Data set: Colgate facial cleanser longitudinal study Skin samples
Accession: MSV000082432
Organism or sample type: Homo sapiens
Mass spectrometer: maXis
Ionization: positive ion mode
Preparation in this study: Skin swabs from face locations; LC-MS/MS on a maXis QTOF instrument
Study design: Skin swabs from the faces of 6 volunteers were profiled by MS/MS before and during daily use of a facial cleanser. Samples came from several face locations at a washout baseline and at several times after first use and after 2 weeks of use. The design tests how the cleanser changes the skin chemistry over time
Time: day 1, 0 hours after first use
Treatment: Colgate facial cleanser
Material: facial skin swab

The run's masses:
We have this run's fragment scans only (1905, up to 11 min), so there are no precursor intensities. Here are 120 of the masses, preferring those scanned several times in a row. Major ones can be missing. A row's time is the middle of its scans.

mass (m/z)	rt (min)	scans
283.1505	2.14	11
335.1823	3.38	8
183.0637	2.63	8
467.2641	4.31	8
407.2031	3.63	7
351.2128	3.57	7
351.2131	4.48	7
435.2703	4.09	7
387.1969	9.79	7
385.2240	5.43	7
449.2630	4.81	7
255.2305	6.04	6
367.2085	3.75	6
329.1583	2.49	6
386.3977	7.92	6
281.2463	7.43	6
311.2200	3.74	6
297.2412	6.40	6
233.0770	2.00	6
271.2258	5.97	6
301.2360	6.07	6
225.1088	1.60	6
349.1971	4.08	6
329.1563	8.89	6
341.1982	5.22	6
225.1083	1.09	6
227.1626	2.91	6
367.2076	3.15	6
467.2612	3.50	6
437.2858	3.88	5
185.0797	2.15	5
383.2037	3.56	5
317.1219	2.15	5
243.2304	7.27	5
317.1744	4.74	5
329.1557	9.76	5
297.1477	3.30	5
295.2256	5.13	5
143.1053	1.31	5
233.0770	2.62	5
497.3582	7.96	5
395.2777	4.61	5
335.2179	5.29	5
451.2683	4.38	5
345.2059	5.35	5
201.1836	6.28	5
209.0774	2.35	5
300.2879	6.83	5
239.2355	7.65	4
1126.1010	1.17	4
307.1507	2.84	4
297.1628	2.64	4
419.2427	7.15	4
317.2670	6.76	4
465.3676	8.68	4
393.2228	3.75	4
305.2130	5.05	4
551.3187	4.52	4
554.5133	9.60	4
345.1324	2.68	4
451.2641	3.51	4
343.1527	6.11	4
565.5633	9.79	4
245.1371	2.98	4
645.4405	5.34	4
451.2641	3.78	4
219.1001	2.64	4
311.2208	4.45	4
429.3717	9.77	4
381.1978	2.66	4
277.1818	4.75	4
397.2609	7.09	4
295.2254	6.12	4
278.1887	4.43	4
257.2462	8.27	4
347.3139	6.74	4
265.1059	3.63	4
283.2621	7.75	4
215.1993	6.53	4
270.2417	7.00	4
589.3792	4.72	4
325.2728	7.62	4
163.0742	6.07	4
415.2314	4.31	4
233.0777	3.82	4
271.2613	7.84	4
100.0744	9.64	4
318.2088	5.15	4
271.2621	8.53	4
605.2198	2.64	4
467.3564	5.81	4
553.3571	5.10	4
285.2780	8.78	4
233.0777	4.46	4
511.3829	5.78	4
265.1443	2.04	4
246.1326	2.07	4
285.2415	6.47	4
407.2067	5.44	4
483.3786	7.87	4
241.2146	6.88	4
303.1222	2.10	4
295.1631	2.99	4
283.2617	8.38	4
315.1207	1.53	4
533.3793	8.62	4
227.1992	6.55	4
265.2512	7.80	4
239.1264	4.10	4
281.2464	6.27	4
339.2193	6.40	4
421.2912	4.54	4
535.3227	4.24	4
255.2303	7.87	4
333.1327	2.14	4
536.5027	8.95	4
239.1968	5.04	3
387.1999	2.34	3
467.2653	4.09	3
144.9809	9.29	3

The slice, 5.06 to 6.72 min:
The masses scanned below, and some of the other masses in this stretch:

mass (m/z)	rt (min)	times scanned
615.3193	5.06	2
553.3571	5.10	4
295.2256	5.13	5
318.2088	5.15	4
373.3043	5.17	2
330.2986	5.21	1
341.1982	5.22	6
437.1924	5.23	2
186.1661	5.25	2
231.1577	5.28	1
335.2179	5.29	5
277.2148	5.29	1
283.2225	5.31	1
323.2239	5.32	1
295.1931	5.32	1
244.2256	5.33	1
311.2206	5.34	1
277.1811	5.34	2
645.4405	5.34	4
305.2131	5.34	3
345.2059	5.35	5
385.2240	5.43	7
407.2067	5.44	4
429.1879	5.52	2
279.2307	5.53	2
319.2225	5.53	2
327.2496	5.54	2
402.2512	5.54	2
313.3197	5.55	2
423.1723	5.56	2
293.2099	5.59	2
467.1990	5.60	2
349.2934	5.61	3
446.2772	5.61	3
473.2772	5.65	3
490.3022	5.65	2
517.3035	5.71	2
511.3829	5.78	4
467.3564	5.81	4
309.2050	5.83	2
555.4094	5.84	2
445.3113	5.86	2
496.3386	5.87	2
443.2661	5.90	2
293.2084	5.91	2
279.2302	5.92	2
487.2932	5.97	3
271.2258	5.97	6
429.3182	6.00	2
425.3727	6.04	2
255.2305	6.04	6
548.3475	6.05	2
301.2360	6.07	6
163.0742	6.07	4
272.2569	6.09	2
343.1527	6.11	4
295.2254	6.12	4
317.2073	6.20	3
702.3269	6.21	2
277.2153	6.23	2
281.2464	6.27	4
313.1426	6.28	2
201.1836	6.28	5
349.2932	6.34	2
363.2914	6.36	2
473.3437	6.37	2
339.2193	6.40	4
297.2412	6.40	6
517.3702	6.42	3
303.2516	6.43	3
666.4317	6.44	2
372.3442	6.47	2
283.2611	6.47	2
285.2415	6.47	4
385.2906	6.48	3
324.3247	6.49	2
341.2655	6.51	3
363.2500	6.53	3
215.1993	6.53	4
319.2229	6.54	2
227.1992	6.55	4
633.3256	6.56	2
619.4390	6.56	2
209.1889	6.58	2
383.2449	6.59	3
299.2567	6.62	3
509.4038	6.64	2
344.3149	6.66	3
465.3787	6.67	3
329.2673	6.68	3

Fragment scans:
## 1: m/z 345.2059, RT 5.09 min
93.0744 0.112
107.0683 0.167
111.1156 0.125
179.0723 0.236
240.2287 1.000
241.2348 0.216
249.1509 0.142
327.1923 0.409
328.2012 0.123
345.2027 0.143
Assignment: Ion formula probably C21H29O4+. This scan alone may not settle the call. Some main peaks are unassigned, so the spectrum may be mixed.

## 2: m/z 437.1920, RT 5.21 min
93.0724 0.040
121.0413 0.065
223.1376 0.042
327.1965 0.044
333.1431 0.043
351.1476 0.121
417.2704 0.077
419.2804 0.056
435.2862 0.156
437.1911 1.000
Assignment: Ion formula probably C24H30NaO6+. This scan alone may not settle the call.

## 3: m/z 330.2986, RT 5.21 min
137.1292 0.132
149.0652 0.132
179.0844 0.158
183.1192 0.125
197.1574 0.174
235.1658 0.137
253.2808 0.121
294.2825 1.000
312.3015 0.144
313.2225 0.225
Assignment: The ion is C19H40NO3+. This scan alone may not settle the call. Some main peaks are unassigned, so the spectrum may be mixed.

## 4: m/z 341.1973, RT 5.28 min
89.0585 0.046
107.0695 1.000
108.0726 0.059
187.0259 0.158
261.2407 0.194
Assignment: [M+H]+ of C15H32O6S; a weak lead is 2-(2-undecoxyethoxy)ethyl hydrogen sulfate, CCCCCCCCCCCOCCOCCOS(=O)(=O)O or something close to it. Confidence 0.59. Class: Organic sulfuric acids and derivatives.

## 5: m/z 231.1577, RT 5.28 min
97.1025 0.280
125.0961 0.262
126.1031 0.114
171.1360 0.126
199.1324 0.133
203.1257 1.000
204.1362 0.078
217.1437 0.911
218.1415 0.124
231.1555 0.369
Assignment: Ion C12H23O4+, likely [M+H]+ of C12H22O4; structure open. This scan alone may not settle the call. Confidence 0.77.
Possible structures for C12H22O4 [M+H]+ (probability):
- 33% 9-O-ethyl 1-O-methyl nonanedioate, CCOC(=O)CCCCCCCC(=O)OC
- 8% ethyl 8-acetyloxyoctanoate, CCOC(=O)CCCCCCCOC(C)=O
- 7% ethyl 5-acetyloxyoctanoate, CCCC(CCCC(=O)OCC)OC(C)=O
- 52% something else

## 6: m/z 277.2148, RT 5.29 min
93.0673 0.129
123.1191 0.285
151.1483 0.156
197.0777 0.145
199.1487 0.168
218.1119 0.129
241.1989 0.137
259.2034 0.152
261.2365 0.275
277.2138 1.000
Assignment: Ion formula probably C18H29O2+.

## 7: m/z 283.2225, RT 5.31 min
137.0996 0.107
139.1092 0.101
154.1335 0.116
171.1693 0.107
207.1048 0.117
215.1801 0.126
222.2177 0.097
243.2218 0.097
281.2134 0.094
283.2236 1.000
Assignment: Ion formula probably C15H32NaO3+. This ion alone may not settle the call.

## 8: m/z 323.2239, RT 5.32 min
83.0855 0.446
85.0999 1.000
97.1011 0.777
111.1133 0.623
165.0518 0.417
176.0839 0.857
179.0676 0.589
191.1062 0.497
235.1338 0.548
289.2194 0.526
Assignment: Fragments with one fitting formula: 97.1011 C7H13+, 85.0999 C6H13+, 83.0855 C6H11+.

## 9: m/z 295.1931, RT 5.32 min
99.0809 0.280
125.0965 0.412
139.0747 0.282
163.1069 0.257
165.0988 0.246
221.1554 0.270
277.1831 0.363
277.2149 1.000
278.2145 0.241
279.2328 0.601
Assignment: Ion formula probably C14H31O4S+. This ion alone may not settle the call. Some main peaks are unassigned, so the spectrum may be mixed.

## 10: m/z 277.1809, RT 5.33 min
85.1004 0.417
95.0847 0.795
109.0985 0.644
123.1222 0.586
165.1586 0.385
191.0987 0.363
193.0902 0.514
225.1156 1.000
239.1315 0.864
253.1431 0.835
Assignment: Ion formula probably C14H29O3S+. This scan alone may not settle the call. Some main peaks are unassigned, so the spectrum may be mixed.

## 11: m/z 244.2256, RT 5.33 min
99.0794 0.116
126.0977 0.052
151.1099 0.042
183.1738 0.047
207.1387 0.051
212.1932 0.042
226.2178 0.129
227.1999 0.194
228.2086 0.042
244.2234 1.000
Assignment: The ion is C14H30NO2+.

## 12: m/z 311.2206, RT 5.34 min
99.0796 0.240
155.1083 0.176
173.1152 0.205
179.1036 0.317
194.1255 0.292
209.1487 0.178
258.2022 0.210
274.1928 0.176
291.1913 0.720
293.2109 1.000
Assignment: Ion C18H31O4+, likely [M+H]+ of C18H30O4; structure open. Some main peaks are unassigned, so the spectrum may be mixed.

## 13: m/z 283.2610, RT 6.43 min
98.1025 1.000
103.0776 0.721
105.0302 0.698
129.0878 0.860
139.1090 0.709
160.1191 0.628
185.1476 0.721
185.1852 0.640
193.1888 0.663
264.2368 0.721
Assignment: The ion is C18H35O2+. This scan alone may not settle the call. Some main peaks are unassigned, so the spectrum may be mixed.

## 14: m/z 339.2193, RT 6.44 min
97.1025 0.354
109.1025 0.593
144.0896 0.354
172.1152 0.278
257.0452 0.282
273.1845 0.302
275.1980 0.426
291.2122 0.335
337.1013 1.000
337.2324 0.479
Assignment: Ion formula probably C16H35O5S+. This scan alone may not settle the call. Some main peaks are unassigned, so the spectrum may be mixed.

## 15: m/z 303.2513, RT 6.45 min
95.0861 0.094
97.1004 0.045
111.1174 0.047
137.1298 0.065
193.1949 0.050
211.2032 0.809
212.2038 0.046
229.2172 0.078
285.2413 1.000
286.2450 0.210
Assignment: Tentatively the lipid MG 14:0 (C17H34O4, [M+H]+). Confidence 0.55.

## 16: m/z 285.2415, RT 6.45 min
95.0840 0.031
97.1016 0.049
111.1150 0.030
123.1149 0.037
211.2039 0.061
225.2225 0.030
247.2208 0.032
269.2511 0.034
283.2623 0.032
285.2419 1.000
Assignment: Ion formula probably C17H33O3+.

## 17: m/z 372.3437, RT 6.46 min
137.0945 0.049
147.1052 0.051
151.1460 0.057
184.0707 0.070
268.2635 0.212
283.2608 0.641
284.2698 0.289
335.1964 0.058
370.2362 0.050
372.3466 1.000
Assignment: Ion formula probably C22H46NO3+. This scan alone may not settle the call. Confidence 0.68.
Possible structures for C22H46NO3 [M]+ (probability):
- 31% 2-hexadecanoyloxyethyl-(2-hydroxyethyl)-dimethylazanium, CCCCCCCCCCCCCCCC(=O)OCC[N+](C)(C)CCO
- 69% something else

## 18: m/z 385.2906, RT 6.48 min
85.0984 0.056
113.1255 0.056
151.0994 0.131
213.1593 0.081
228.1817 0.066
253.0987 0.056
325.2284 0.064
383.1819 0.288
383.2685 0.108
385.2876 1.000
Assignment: The ion is C20H42NaO5+. This ion alone may not settle the call.

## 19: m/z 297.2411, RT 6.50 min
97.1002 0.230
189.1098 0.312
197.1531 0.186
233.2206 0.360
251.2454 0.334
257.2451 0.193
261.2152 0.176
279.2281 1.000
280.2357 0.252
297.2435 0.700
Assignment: Fragments with one fitting formula: 97.1002 C7H13+.

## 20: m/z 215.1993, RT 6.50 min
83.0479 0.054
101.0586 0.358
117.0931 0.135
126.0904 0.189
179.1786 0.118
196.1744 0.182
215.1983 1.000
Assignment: Ion formula probably C13H27O2+. Confidence 0.65.
Possible structures for C13H26O2 [M+H]+ (probability):
- 8% 5-methylhexyl hexanoate, CCCCCC(=O)OCCCCC(C)C
- 4% heptyl hexanoate, CCCCCCCOC(=O)CCCCC
- 3% 2-methylhexyl hexanoate, CCCCCC(=O)OCC(C)CCCC
- 85% something else

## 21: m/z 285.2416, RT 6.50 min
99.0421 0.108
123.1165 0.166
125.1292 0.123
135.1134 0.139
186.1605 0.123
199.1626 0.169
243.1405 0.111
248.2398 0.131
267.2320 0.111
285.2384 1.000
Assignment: Ion formula probably C17H33O3+.

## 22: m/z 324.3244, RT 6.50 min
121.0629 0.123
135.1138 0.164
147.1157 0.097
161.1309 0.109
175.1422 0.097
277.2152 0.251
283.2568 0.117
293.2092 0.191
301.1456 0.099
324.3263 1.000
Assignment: Ion formula probably C21H42NO+. This scan alone may not settle the call.

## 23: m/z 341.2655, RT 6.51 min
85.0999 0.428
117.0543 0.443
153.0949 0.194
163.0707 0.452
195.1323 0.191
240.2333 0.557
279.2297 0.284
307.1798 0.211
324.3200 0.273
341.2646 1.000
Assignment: Ion formula probably C20H37O4+. This scan alone may not settle the call.

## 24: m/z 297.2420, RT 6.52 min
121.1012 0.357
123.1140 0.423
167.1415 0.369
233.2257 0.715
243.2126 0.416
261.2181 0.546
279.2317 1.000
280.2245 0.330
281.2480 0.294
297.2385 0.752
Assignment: The ion is C18H33O3+.

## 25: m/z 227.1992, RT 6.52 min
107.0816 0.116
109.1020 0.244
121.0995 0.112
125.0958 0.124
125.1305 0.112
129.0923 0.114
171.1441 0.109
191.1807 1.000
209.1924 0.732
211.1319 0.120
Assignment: The ion is C14H27O2+. This scan alone may not settle the call.

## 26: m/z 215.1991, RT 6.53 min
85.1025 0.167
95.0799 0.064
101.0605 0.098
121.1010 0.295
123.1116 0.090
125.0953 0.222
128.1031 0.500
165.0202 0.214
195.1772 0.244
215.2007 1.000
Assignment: The ion is C13H27O2+. This scan alone may not settle the call.

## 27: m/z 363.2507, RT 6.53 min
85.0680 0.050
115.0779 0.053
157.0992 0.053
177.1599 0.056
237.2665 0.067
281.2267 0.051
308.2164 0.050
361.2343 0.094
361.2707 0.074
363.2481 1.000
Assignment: Ion formula probably C22H35O4+.

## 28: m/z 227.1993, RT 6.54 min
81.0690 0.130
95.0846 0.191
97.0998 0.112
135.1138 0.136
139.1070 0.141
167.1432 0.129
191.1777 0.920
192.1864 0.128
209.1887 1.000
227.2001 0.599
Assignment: [M+H]+ of C14H26O2; a weak lead is delta-Tetradecalactone, CCCCCCCCCC1CCCC(=O)O1 or something close to it. Confidence 0.51.
Possible structures for C14H26O2 [M+H]+ (probability):
- 36% delta-Tetradecalactone, CCCCCCCCCC1CCCC(=O)O1
- 7% gamma-Tetradecalactone, CCCCCCCCCCC1CCC(=O)O1
- 4% 8-heptyloxocan-2-one, CCCCCCCC1CCCCCC(=O)O1
- 53% something else

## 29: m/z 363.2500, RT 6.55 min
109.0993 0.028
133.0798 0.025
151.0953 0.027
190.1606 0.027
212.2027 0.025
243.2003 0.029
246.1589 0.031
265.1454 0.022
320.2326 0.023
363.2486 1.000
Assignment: Ion formula probably C22H35O4+. This scan alone may not settle the call.

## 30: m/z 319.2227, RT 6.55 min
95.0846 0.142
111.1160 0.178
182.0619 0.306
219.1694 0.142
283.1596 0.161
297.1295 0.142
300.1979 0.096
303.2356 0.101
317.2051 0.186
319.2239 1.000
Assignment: Ion formula probably C18H32NaO3+.

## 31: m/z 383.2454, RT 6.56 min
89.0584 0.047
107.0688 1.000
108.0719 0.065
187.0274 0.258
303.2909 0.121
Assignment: [M+H]+ of C18H38O6S; a weak lead is 2-(2-tetradecoxyethoxy)ethyl hydrogen sulfate, CCCCCCCCCCCCCCOCCOCCOS(=O)(=O)O or something close to it. This scan alone may not settle the call. Confidence 0.53.

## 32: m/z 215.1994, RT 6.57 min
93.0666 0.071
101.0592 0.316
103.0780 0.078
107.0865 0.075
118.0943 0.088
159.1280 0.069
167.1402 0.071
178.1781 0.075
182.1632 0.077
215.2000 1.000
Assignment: Ion C13H27O2+, likely [M+H]+ of C13H26O2; structure open.

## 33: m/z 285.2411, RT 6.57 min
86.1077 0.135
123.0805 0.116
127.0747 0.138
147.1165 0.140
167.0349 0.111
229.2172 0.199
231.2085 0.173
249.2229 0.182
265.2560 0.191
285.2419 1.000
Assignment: Ion formula probably C17H33O3+.

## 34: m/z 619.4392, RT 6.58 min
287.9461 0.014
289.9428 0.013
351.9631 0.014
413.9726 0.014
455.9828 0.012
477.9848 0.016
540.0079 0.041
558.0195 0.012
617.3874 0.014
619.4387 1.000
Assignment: Ion formula probably C31H64NaO10+. This ion alone may not settle the call.

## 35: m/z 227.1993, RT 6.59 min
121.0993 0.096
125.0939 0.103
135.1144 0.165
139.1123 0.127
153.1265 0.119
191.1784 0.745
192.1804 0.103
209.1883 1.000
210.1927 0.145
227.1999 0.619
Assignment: [M+H]+ of C14H26O2; a weak lead is delta-Tetradecalactone, CCCCCCCCCC1CCCC(=O)O1 or something close to it. Confidence 0.51. Class: Lactones.
Possible structures for C14H26O2 [M+H]+ (probability):
- 36% delta-Tetradecalactone, CCCCCCCCCC1CCCC(=O)O1
- 7% gamma-Tetradecalactone, CCCCCCCCCCC1CCC(=O)O1
- 4% 8-heptyloxocan-2-one, CCCCCCCC1CCCCCC(=O)O1
- 53% something else

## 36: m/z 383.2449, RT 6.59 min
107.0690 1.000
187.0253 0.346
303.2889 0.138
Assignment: [M+H]+ of C18H38O6S; probably 2-(2-tetradecoxyethoxy)ethyl hydrogen sulfate, CCCCCCCCCCCCCCOCCOCCOS(=O)(=O)O or a near isomer. Confidence 0.75.

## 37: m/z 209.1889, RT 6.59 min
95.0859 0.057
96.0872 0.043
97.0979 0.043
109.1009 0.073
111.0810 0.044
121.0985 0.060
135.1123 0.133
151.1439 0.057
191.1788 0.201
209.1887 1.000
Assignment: Comes out with scan 28, and together they fit one molecule, C14H26O2, as [M+H]+ there and [M+H-H2O]+ here. That would make the ion C14H25O+.

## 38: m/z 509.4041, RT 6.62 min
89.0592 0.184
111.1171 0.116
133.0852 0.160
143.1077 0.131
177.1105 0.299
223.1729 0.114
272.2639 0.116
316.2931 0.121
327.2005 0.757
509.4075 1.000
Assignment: Formula candidates: C27H57O8+, score 0.23. Fragments with one fitting formula: 111.1171 C8H15+, 89.0592 C4H9O2+. Often a marker: 89.0592 (polyethylene glycol unit); isomers are possible.

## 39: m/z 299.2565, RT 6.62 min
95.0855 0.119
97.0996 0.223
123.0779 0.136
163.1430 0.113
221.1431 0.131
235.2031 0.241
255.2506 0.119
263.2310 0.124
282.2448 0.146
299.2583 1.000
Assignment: Ion C18H35O3+, likely [M+H]+ of C18H34O3; structure open.

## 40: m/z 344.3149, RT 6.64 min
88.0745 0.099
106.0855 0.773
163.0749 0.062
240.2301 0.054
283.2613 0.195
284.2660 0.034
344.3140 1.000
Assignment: [M+H]+ of C20H41NO3; probably N,N-bis(2-hydroxyethyl)hexadecanamide, CCCCCCCCCCCCCCCC(=O)N(CCO)CCO or a near isomer. Confidence 0.77.

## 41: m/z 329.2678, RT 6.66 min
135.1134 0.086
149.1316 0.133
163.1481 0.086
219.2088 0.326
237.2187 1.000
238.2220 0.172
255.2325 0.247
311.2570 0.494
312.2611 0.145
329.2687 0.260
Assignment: Likely the lipid MG 16:1 (C19H36O4, [M+H]+). Confidence 0.77.

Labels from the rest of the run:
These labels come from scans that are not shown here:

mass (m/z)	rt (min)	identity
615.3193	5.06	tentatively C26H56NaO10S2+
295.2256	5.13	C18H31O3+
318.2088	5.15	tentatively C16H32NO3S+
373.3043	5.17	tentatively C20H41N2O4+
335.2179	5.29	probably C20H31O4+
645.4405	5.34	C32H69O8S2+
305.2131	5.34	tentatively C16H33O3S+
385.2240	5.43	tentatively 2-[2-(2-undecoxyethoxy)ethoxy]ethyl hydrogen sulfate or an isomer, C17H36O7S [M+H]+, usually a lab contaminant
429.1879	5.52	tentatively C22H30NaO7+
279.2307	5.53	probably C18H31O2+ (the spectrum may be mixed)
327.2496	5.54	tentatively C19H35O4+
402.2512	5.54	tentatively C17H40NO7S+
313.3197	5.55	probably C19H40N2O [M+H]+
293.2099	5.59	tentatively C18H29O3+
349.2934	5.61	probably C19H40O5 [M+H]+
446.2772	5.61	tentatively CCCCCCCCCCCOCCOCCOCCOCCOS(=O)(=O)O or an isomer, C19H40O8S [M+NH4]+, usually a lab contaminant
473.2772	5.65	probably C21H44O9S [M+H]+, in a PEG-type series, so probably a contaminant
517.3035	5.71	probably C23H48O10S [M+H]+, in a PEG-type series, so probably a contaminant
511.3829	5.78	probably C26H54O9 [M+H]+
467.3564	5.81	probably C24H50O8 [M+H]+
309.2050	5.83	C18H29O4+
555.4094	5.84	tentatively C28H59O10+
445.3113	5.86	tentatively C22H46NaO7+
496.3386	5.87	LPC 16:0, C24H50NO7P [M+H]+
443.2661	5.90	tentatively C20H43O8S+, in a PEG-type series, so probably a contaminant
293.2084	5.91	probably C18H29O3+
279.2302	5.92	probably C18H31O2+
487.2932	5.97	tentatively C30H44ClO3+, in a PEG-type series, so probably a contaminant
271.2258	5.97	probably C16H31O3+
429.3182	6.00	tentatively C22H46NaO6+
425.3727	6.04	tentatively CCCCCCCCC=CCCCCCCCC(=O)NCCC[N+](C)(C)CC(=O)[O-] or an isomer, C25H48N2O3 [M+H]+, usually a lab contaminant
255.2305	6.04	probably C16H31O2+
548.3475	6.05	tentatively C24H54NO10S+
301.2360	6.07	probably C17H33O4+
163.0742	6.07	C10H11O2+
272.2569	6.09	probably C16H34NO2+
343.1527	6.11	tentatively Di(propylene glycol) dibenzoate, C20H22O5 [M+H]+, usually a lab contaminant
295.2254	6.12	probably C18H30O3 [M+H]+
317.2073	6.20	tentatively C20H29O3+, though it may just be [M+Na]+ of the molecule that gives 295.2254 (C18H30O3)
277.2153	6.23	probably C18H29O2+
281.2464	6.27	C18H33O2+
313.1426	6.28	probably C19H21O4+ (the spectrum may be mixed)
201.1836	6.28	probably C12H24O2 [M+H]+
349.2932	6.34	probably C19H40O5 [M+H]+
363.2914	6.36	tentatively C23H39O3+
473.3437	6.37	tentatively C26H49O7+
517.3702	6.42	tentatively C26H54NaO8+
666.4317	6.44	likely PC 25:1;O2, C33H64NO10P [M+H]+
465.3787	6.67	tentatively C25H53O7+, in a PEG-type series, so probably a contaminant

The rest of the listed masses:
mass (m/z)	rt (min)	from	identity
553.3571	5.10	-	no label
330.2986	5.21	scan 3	probably C19H40NO3+ (the spectrum may be mixed)
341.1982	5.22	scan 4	tentatively 2-(2-undecoxyethoxy)ethyl hydrogen sulfate or an isomer, C15H32O6S [M+H]+, usually a lab contaminant
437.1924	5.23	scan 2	tentatively C24H30NaO6+
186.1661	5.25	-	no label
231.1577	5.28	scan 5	probably C12H22O4 [M+H]+
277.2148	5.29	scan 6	tentatively C18H29O2+
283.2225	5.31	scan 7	tentatively C15H32NaO3+
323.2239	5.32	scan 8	no label
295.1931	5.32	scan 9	tentatively C14H31O4S+ (the spectrum may be mixed)
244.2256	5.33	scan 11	probably C14H30NO2+
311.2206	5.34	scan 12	probably C18H30O4 [M+H]+ (the spectrum may be mixed)
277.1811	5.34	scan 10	tentatively C14H29O3S+ (the spectrum may be mixed)
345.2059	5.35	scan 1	tentatively C21H29O4+ (the spectrum may be mixed)
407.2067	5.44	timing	probably [M+Na]+ of the molecule that gives 385.2240 (C17H36O7S), usually a lab contaminant
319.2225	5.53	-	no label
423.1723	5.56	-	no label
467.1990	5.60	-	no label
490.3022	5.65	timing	probably [M+NH4]+ of the molecule that gives 473.2772 (C21H44O9S), in a PEG-type series, so probably a contaminant
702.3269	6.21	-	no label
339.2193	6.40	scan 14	tentatively C16H35O5S+ (the spectrum may be mixed)
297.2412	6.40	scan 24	probably C18H33O3+
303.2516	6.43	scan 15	tentatively MG 14:0, C17H34O4 [M+H]+
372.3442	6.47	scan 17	tentatively C22H46NO3+
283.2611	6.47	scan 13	probably C18H35O2+ (the spectrum may be mixed)
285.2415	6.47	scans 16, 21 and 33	tentatively C17H33O3+
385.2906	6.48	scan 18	probably C20H42NaO5+
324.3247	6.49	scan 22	tentatively C21H42NO+
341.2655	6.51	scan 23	tentatively C20H37O4+
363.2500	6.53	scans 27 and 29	tentatively C22H35O4+
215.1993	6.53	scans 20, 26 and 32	probably C13H26O2 [M+H]+
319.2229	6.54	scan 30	tentatively C18H32NaO3+
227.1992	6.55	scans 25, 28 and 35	tentatively delta-Tetradecalactone or an isomer, C14H26O2 [M+H]+
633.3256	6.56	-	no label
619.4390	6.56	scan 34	tentatively C31H64NaO10+
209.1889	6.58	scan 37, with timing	probably [M+H-H2O]+ of the molecule that gives 227.1992 (tentatively delta-Tetradecalactone or an isomer)
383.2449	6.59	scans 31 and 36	likely 2-(2-tetradecoxyethoxy)ethyl hydrogen sulfate or an isomer, C18H38O6S [M+H]+, usually a lab contaminant
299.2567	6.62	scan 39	probably C18H34O3 [M+H]+
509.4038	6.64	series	likely a PEG-type polymer or detergent, one of a series with steps of C2H4O
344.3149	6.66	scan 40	likely N,N-bis(2-hydroxyethyl)hexadecanamide or an isomer, C20H41NO3 [M+H]+, usually a lab contaminant
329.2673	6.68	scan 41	likely MG 16:1, C19H36O4 [M+H]+

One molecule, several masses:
- At 5.43 min, 2 masses probably come from one molecule, tentatively 2-[2-(2-undecoxyethoxy)ethoxy]ethyl hydrogen sulfate or an isomer (C17H36O7S), usually a lab contaminant: 385.2240 [M+H]+ and 407.2067 [M+Na]+.
- At 5.65 min, 2 masses probably come from one molecule, C21H44O9S, in a PEG-type series, so probably a contaminant: 473.2772 [M+H]+ and 490.3022 [M+NH4]+.
- At 6.55 min, 2 masses probably come from one molecule, tentatively delta-Tetradecalactone or an isomer (C14H26O2): 227.1992 [M+H]+ and 209.1889 [M+H-H2O]+.